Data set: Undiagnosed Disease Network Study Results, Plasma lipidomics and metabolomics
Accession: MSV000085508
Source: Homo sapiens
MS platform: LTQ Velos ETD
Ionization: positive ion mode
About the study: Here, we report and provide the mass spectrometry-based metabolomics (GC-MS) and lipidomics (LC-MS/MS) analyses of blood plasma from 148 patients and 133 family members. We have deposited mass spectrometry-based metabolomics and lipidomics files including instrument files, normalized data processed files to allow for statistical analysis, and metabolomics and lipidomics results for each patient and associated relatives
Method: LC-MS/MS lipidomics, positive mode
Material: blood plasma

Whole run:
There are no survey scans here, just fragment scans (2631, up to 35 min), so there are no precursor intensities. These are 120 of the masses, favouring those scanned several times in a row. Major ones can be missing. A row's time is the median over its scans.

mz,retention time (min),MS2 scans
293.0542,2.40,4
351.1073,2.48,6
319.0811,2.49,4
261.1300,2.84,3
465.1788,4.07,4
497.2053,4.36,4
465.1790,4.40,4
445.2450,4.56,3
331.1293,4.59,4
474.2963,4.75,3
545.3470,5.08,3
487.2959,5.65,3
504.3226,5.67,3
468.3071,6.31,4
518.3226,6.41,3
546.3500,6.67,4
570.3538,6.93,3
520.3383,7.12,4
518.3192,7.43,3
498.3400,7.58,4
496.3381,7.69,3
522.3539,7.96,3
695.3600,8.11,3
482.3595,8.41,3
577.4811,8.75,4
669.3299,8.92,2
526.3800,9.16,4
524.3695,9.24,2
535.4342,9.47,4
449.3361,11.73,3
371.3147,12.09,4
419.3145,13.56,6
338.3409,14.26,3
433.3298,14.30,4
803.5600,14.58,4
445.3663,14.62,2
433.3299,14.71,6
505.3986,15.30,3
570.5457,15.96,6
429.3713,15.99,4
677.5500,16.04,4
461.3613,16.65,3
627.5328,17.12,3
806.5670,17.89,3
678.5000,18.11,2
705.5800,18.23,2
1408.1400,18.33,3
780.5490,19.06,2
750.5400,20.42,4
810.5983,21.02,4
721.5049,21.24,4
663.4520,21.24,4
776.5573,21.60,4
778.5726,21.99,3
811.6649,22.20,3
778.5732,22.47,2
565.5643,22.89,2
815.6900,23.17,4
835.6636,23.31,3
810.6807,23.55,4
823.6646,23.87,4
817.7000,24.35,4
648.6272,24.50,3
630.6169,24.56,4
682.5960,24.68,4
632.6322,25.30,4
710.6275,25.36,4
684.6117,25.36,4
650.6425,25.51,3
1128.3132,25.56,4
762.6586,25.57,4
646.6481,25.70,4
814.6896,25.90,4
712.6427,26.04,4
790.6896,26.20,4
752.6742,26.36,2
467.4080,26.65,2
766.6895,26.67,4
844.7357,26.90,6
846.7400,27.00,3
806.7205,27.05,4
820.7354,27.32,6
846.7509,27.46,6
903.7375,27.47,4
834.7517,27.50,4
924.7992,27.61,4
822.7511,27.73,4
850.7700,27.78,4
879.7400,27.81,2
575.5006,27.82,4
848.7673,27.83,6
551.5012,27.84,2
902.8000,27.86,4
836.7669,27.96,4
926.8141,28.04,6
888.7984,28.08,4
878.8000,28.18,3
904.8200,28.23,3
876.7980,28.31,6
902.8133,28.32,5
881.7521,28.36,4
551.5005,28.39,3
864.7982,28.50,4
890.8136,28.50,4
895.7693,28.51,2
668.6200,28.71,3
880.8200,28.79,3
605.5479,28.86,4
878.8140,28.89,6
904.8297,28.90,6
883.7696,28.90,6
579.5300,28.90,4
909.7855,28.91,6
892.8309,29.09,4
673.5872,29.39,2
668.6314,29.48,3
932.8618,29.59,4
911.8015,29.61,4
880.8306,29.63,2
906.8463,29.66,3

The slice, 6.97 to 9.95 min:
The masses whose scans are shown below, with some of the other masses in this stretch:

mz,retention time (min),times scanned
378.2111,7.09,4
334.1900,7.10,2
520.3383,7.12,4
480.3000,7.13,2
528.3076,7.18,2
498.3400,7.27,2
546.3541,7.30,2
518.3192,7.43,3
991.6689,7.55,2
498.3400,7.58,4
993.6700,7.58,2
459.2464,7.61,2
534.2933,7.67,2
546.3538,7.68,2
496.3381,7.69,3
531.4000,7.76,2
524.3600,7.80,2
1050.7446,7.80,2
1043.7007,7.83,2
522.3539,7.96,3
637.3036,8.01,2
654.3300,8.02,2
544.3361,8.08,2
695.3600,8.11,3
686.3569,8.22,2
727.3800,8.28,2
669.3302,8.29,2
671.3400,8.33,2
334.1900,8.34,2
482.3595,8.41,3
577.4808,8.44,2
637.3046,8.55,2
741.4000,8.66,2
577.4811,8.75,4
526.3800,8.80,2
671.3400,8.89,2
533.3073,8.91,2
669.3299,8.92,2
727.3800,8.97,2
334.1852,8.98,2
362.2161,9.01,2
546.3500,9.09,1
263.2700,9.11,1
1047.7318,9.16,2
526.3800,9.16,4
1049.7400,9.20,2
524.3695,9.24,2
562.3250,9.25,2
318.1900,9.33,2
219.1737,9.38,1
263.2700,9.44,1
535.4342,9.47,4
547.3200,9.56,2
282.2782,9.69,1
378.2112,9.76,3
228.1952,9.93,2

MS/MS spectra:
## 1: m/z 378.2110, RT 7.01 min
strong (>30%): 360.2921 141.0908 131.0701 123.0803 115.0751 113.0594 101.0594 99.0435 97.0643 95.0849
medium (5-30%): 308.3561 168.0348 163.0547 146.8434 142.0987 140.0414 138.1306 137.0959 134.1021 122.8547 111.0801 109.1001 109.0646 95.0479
Candidate ion formulas, none certain: C17H32NO8+ 0.64. If right, neutral C17H28O8, [M+NH4]+. Assuming C17H32NO8+: peaks explained: 163.0547 C13H7+, 141.0908 C8H13O2+, 137.0959 C9H13O+, 131.0701 C6H11O3+, 123.0803 C8H11O+, 115.0751 C6H11O2+, 113.0594 C6H9O2+, 111.0801 C7H11O+, 109.1001 C8H13+, 109.0646 C7H9O+, 101.0594 C5H9O2+, 99.0435 C5H7O2+, 97.0643 C6H9O+, 95.0849 C7H11+.

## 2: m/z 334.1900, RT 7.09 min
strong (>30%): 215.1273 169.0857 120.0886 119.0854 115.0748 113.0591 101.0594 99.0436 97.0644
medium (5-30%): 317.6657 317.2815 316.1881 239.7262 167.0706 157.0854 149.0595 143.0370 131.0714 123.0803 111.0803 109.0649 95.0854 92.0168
Low-mass fragments fit 157.0854 C8H13O3+, 123.0803 C8H11O+, 119.0854 C9H11+, 115.0748 C6H11O2+, 111.0803 C7H11O+, 109.0649 C7H9O+, 101.0594 C5H9O2+, 99.0436 C5H7O2+, 97.0644 C6H9O+, 95.0854 C7H11+.

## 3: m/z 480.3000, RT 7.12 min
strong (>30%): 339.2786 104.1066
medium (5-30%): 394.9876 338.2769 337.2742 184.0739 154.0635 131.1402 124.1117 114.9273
Ion formula probably C23H45NO7P+. The selected precursor is its M+2 isotope peak.

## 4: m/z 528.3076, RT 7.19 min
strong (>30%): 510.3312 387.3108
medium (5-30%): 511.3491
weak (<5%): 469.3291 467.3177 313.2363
The ion is C27H47NO7P+. A better scan would help confirm this. Some main peaks are unassigned, so the spectrum may be mixed.

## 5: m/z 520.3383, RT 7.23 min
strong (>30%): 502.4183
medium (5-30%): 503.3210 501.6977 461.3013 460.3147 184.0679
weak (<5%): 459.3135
The ion is C26H51NO7P+. A better scan would help confirm this. Some main peaks are unassigned, so the spectrum may be mixed.

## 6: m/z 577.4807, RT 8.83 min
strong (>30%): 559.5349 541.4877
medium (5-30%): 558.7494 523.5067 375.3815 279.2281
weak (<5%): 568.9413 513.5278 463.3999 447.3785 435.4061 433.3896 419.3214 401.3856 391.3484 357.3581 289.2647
The ion is C36H65O5+. A better scan would help confirm this. Some main peaks are unassigned, so the spectrum may be mixed.

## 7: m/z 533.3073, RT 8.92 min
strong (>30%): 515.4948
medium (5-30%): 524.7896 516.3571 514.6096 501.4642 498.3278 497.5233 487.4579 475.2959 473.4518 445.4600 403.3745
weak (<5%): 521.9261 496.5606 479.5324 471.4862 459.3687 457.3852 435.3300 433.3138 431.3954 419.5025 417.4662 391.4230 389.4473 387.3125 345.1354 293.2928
Ion formula probably C30H45O8+. A better scan would help confirm this. Some main peaks are unassigned, so the spectrum may be mixed.

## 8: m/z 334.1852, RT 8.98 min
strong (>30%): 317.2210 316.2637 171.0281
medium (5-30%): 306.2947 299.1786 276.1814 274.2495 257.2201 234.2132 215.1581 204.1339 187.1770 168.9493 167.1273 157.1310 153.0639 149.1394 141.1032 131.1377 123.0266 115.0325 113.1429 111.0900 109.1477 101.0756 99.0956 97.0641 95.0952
Low-mass fragments fit 149.1394 C5H17N4O+.

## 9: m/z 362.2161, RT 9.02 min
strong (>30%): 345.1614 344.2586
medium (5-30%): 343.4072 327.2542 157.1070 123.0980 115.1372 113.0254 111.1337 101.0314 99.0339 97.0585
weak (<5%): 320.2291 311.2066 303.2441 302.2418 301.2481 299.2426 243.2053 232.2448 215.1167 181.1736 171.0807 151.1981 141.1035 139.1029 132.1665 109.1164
The ion is C17H32NO7+. A better scan would help confirm this. Some main peaks are unassigned, so the spectrum may be mixed.

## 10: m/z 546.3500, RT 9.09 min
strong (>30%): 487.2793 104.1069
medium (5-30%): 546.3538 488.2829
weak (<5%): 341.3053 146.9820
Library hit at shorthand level: LPC 18:0 | C26H54NO7P | [M+Na]+. Branching and the place of the chain on the backbone are not determined.
Assigned peaks:
  m/z 546.3538 C26H54NNaO7P+ (precursor)
  m/z 487.2793 C23H45NaO7P+ loss of C3H9N
  m/z 341.3053 C21H41O3+
  m/z 146.9820 C2H5NaO4P+
  m/z 104.1069 C5H14NO+

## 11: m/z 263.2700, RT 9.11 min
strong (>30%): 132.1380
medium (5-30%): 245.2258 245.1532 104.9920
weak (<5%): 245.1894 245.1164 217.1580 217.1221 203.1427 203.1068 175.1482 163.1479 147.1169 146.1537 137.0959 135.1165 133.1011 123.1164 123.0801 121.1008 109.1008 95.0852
Ion formula probably C14H35N2O2+.
Assigned peaks:
  m/z 132.1380 C7H18NO+ loss of C7H17NO
  m/z 109.1008 C8H13+

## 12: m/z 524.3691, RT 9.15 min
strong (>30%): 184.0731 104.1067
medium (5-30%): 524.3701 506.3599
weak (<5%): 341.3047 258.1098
Level 3: LPC 18:0 | C26H54NO7P | [M+H]+.
Assigned peaks:
  m/z 524.3701 C26H55NO7P+ (precursor)
  m/z 506.3599 C26H53NO6P+ loss of H2O
  m/z 184.0731 C5H15NO4P+
  m/z 104.1067 C5H14NO+

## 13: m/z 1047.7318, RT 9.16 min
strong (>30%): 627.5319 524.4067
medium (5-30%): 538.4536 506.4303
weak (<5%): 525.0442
Elutes with scan 10, and together they fit one molecule, C26H54NO7P, as [M+Na]+ there and [2M+H]+ here. The ion is then C52H109N2O14P2+.

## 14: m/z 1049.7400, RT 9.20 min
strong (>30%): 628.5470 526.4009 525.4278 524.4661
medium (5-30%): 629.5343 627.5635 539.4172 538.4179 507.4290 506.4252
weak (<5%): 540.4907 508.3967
The ion is C52H109N2O14P2+. The selected precursor is its M+2 isotope peak.

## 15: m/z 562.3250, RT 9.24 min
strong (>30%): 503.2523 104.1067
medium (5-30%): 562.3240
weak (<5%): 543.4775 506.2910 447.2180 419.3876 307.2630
Elutes with scan 12, and the two masses fit one molecule, C26H54NO7P, as [M+H]+ there and [M+K]+ here. A weak lead: LPC 18:0, C26H54NO7P, [M+K]+.
Assigned peaks:
  m/z 562.3240 C26H54KNO7P+ (precursor)
  m/z 503.2523 C23H45KO7P+ loss of C3H9N
  m/z 104.1067 C5H14NO+

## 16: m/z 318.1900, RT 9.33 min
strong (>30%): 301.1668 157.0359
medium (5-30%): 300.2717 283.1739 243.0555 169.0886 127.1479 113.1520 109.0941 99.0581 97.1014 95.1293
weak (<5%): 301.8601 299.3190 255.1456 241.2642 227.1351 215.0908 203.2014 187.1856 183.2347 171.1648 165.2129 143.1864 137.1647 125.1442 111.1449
The ion is C15H28NO6+. A better scan would help confirm this.

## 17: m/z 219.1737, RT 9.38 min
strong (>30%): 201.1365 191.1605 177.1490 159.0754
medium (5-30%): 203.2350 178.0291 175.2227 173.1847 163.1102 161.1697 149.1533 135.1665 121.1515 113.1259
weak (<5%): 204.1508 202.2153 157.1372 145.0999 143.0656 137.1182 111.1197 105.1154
Ion formula probably C15H23O+. A better scan would help confirm this. Some main peaks are unassigned, so the spectrum may be mixed.

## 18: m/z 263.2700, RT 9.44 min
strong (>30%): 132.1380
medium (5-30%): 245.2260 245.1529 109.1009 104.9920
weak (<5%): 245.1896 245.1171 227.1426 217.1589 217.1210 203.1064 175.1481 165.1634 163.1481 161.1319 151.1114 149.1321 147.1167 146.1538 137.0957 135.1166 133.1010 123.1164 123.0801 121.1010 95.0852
Ion formula probably C14H35N2O2+.
Assigned peaks:
  m/z 132.1380 C7H18NO+ loss of C7H17NO
  m/z 109.1009 C8H13+

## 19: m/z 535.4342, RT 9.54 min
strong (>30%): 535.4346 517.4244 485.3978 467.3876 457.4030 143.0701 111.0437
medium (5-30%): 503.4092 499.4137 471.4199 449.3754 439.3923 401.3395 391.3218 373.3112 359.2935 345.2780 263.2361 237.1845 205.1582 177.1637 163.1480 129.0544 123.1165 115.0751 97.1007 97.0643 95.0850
Ion formula probably C33H59O5+.
Assigned peaks:
  m/z 535.4346 C33H59O5+ (precursor)
  m/z 517.4244 C33H57O4+ loss of H2O
  m/z 503.4092 C32H55O4+ loss of CH4O
  m/z 499.4137 C33H55O3+ loss of 2 H2O
  m/z 485.3978 C32H53O3+
  m/z 471.4199 C32H55O2+ loss of CH2O2 + H2O
  m/z 467.3876 C32H51O2+
  m/z 457.4030 C31H53O2+ loss of C2H6O3
  m/z 449.3754 C32H49O+
  m/z 439.3923 C31H51O+
  m/z 401.3395 C27H45O2+ loss of C6H14O3
  m/z 359.2935 C24H39O2+ loss of C9H20O3
  m/z 345.2780 C23H37O2+ loss of C10H22O3
  m/z 263.2361 C18H31O+
  m/z 237.1845 C15H25O2+
  m/z 205.1582 C14H21O+
  m/z 177.1637 C13H21+
  m/z 163.1480 C12H19+
  m/z 143.0701 C7H11O3+
  m/z 129.0544 C6H9O3+
  m/z 123.1165 C9H15+
  m/z 115.0751 C6H11O2+
  m/z 111.0437 C6H7O2+
  m/z 97.1007 C7H13+
  m/z 97.0643 C6H9O+
  m/z 95.0850 C7H11+

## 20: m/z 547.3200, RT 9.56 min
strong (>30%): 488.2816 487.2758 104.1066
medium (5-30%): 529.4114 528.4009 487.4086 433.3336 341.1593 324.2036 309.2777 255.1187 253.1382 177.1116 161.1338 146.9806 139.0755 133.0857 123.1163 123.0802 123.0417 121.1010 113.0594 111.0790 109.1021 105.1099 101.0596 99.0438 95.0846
Low-mass fragments fit 139.0755 C8H11O2+, 133.0857 C6H13O3+, 123.1163 C9H15+, 123.0802 C8H11O+, 121.1010 C9H13+, 113.0594 C6H9O2+, 104.1066 C5H14NO+, 101.0596 C5H9O2+, 99.0438 C5H7O2+. Commonly read as 104.1066 (choline), though other structures fit.

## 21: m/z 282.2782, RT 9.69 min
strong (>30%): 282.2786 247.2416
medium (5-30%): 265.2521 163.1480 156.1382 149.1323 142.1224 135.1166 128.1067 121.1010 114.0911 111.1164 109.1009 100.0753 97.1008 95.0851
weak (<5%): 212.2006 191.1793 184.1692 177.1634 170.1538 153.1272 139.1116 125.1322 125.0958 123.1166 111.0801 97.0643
A weak lead: FA 18:1 amide, C18H35NO, [M+H]+.
Assigned peaks:
  m/z 282.2786 C18H36NO+ (precursor)
  m/z 265.2521 C18H33O+ loss of NH3
  m/z 247.2416 C18H31+ loss of H2O + NH3
  m/z 212.2006 C13H26NO+ loss of C5H10
  m/z 184.1692 C11H22NO+ loss of C7H14
  m/z 170.1538 C10H20NO+ loss of C8H16
  m/z 156.1382 C9H18NO+ loss of C9H18
  m/z 153.1272 C10H17O+ loss of C8H19N
  m/z 149.1323 C11H17+
  m/z 142.1224 C8H16NO+ loss of C10H20
  m/z 139.1116 C9H15O+ loss of C9H21N
  m/z 135.1166 C10H15+
  m/z 128.1067 C7H14NO+ loss of C11H22
  m/z 125.1322 C9H17+ loss of C9H19NO
  m/z 125.0958 C8H13O+ loss of C10H23N
  m/z 123.1166 C9H15+ loss of C9H21NO
  m/z 121.1010 C9H13+
  m/z 114.0911 C6H12NO+ loss of C12H24
  m/z 111.1164 C8H15+ loss of C10H21NO
  m/z 111.0801 C7H11O+ loss of C11H25N
  m/z 109.1009 C8H13+ loss of C10H23NO
  m/z 100.0753 C5H10NO+ loss of C13H26
  m/z 97.1008 C7H13+ loss of C11H23NO
  m/z 97.0643 C6H9O+ loss of C12H27N
  m/z 95.0851 C7H11+ loss of C11H25NO

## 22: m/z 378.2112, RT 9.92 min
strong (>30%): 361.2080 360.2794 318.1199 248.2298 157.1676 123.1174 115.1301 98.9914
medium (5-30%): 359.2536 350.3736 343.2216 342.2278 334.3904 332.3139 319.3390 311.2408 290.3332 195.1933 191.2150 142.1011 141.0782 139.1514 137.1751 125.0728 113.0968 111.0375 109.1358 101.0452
Ion formula probably C17H32NO8+. A better scan would help confirm this. Some main peaks are unassigned, so the spectrum may be mixed.

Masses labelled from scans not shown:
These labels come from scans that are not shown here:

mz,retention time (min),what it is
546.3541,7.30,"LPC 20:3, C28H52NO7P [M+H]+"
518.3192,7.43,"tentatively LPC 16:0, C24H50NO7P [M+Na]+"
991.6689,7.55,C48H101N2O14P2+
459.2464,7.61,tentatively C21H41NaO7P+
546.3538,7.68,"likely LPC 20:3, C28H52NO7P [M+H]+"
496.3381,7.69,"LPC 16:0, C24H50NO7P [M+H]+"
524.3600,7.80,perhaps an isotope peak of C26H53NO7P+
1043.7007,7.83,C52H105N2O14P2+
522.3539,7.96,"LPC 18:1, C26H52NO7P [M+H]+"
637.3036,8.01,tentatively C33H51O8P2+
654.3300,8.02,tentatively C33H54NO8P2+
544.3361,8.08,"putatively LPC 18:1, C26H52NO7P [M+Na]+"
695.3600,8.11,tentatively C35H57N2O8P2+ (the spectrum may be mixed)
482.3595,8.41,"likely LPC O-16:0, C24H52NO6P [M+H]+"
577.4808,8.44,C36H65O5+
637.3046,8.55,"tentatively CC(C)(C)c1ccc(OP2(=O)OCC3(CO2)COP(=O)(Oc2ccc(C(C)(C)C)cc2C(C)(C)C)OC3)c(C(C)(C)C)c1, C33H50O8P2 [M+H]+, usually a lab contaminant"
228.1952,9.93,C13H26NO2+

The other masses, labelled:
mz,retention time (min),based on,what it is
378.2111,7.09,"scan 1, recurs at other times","unlabelled (perhaps background, or a peak's tail)"
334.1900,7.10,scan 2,unlabelled
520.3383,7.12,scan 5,probably C26H51NO7P+ (the spectrum may be mixed)
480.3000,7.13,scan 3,perhaps an isotope peak of C23H45NO7P+
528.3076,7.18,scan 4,probably C27H47NO7P+ (the spectrum may be mixed)
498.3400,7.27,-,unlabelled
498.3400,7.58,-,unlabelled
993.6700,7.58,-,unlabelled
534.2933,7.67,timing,probably [M+K]+ of the molecule that gives 496.3381 (LPC 16:0)
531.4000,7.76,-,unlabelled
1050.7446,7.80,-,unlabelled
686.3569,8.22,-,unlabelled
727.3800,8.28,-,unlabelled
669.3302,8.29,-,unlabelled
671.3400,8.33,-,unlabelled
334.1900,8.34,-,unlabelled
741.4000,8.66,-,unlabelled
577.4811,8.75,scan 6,probably C36H65O5+ (the spectrum may be mixed)
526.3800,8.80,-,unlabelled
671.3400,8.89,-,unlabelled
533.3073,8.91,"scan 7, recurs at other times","tentatively C30H45O8+ (the spectrum may be mixed) (perhaps background, or a peak's tail)"
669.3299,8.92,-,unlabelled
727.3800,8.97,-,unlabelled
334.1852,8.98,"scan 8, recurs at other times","unlabelled (perhaps background, or a peak's tail)"
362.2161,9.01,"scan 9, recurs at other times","probably C17H32NO7+ (the spectrum may be mixed) (perhaps background, or a peak's tail)"
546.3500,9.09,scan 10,"putatively LPC 18:0, C26H54NO7P [M+Na]+"
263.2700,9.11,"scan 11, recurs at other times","tentatively C14H35N2O2+ (perhaps background, or a peak's tail)"
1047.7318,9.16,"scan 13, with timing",probably [2M+H]+ of the molecule that gives 546.3500 (putatively LPC 18:0)
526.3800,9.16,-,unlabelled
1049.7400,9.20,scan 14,perhaps an isotope peak of C52H109N2O14P2+
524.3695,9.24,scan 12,"LPC 18:0, C26H54NO7P [M+H]+"
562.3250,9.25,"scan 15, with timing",probably [M+K]+ of the molecule that gives 524.3695 (LPC 18:0)
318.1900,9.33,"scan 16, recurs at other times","probably C15H28NO6+ (perhaps background, or a peak's tail)"
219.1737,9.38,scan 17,tentatively C15H23O+ (the spectrum may be mixed)
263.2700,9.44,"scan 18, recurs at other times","tentatively C14H35N2O2+ (perhaps background, or a peak's tail)"
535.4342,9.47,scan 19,tentatively C33H59O5+
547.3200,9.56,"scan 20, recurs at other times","unlabelled (perhaps background, or a peak's tail)"
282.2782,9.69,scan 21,"tentatively FA 18:1 amide, C18H35NO [M+H]+, usually a lab contaminant"
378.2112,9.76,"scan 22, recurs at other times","tentatively C17H32NO8+ (the spectrum may be mixed) (perhaps background, or a peak's tail)"

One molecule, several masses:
- At 7.69 min, 2 masses probably come from one molecule, LPC 16:0 (C24H50NO7P): 496.3381 [M+H]+ and 534.2933 [M+K]+.
- At 9.09 min, 2 masses probably come from one molecule, putatively LPC 18:0 (C26H54NO7P): 546.3500 [M+Na]+ and 1047.7318 [2M+H]+.
- At 9.24 min, 2 masses probably come from one molecule, LPC 18:0 (C26H54NO7P): 524.3695 [M+H]+ and 562.3250 [M+K]+.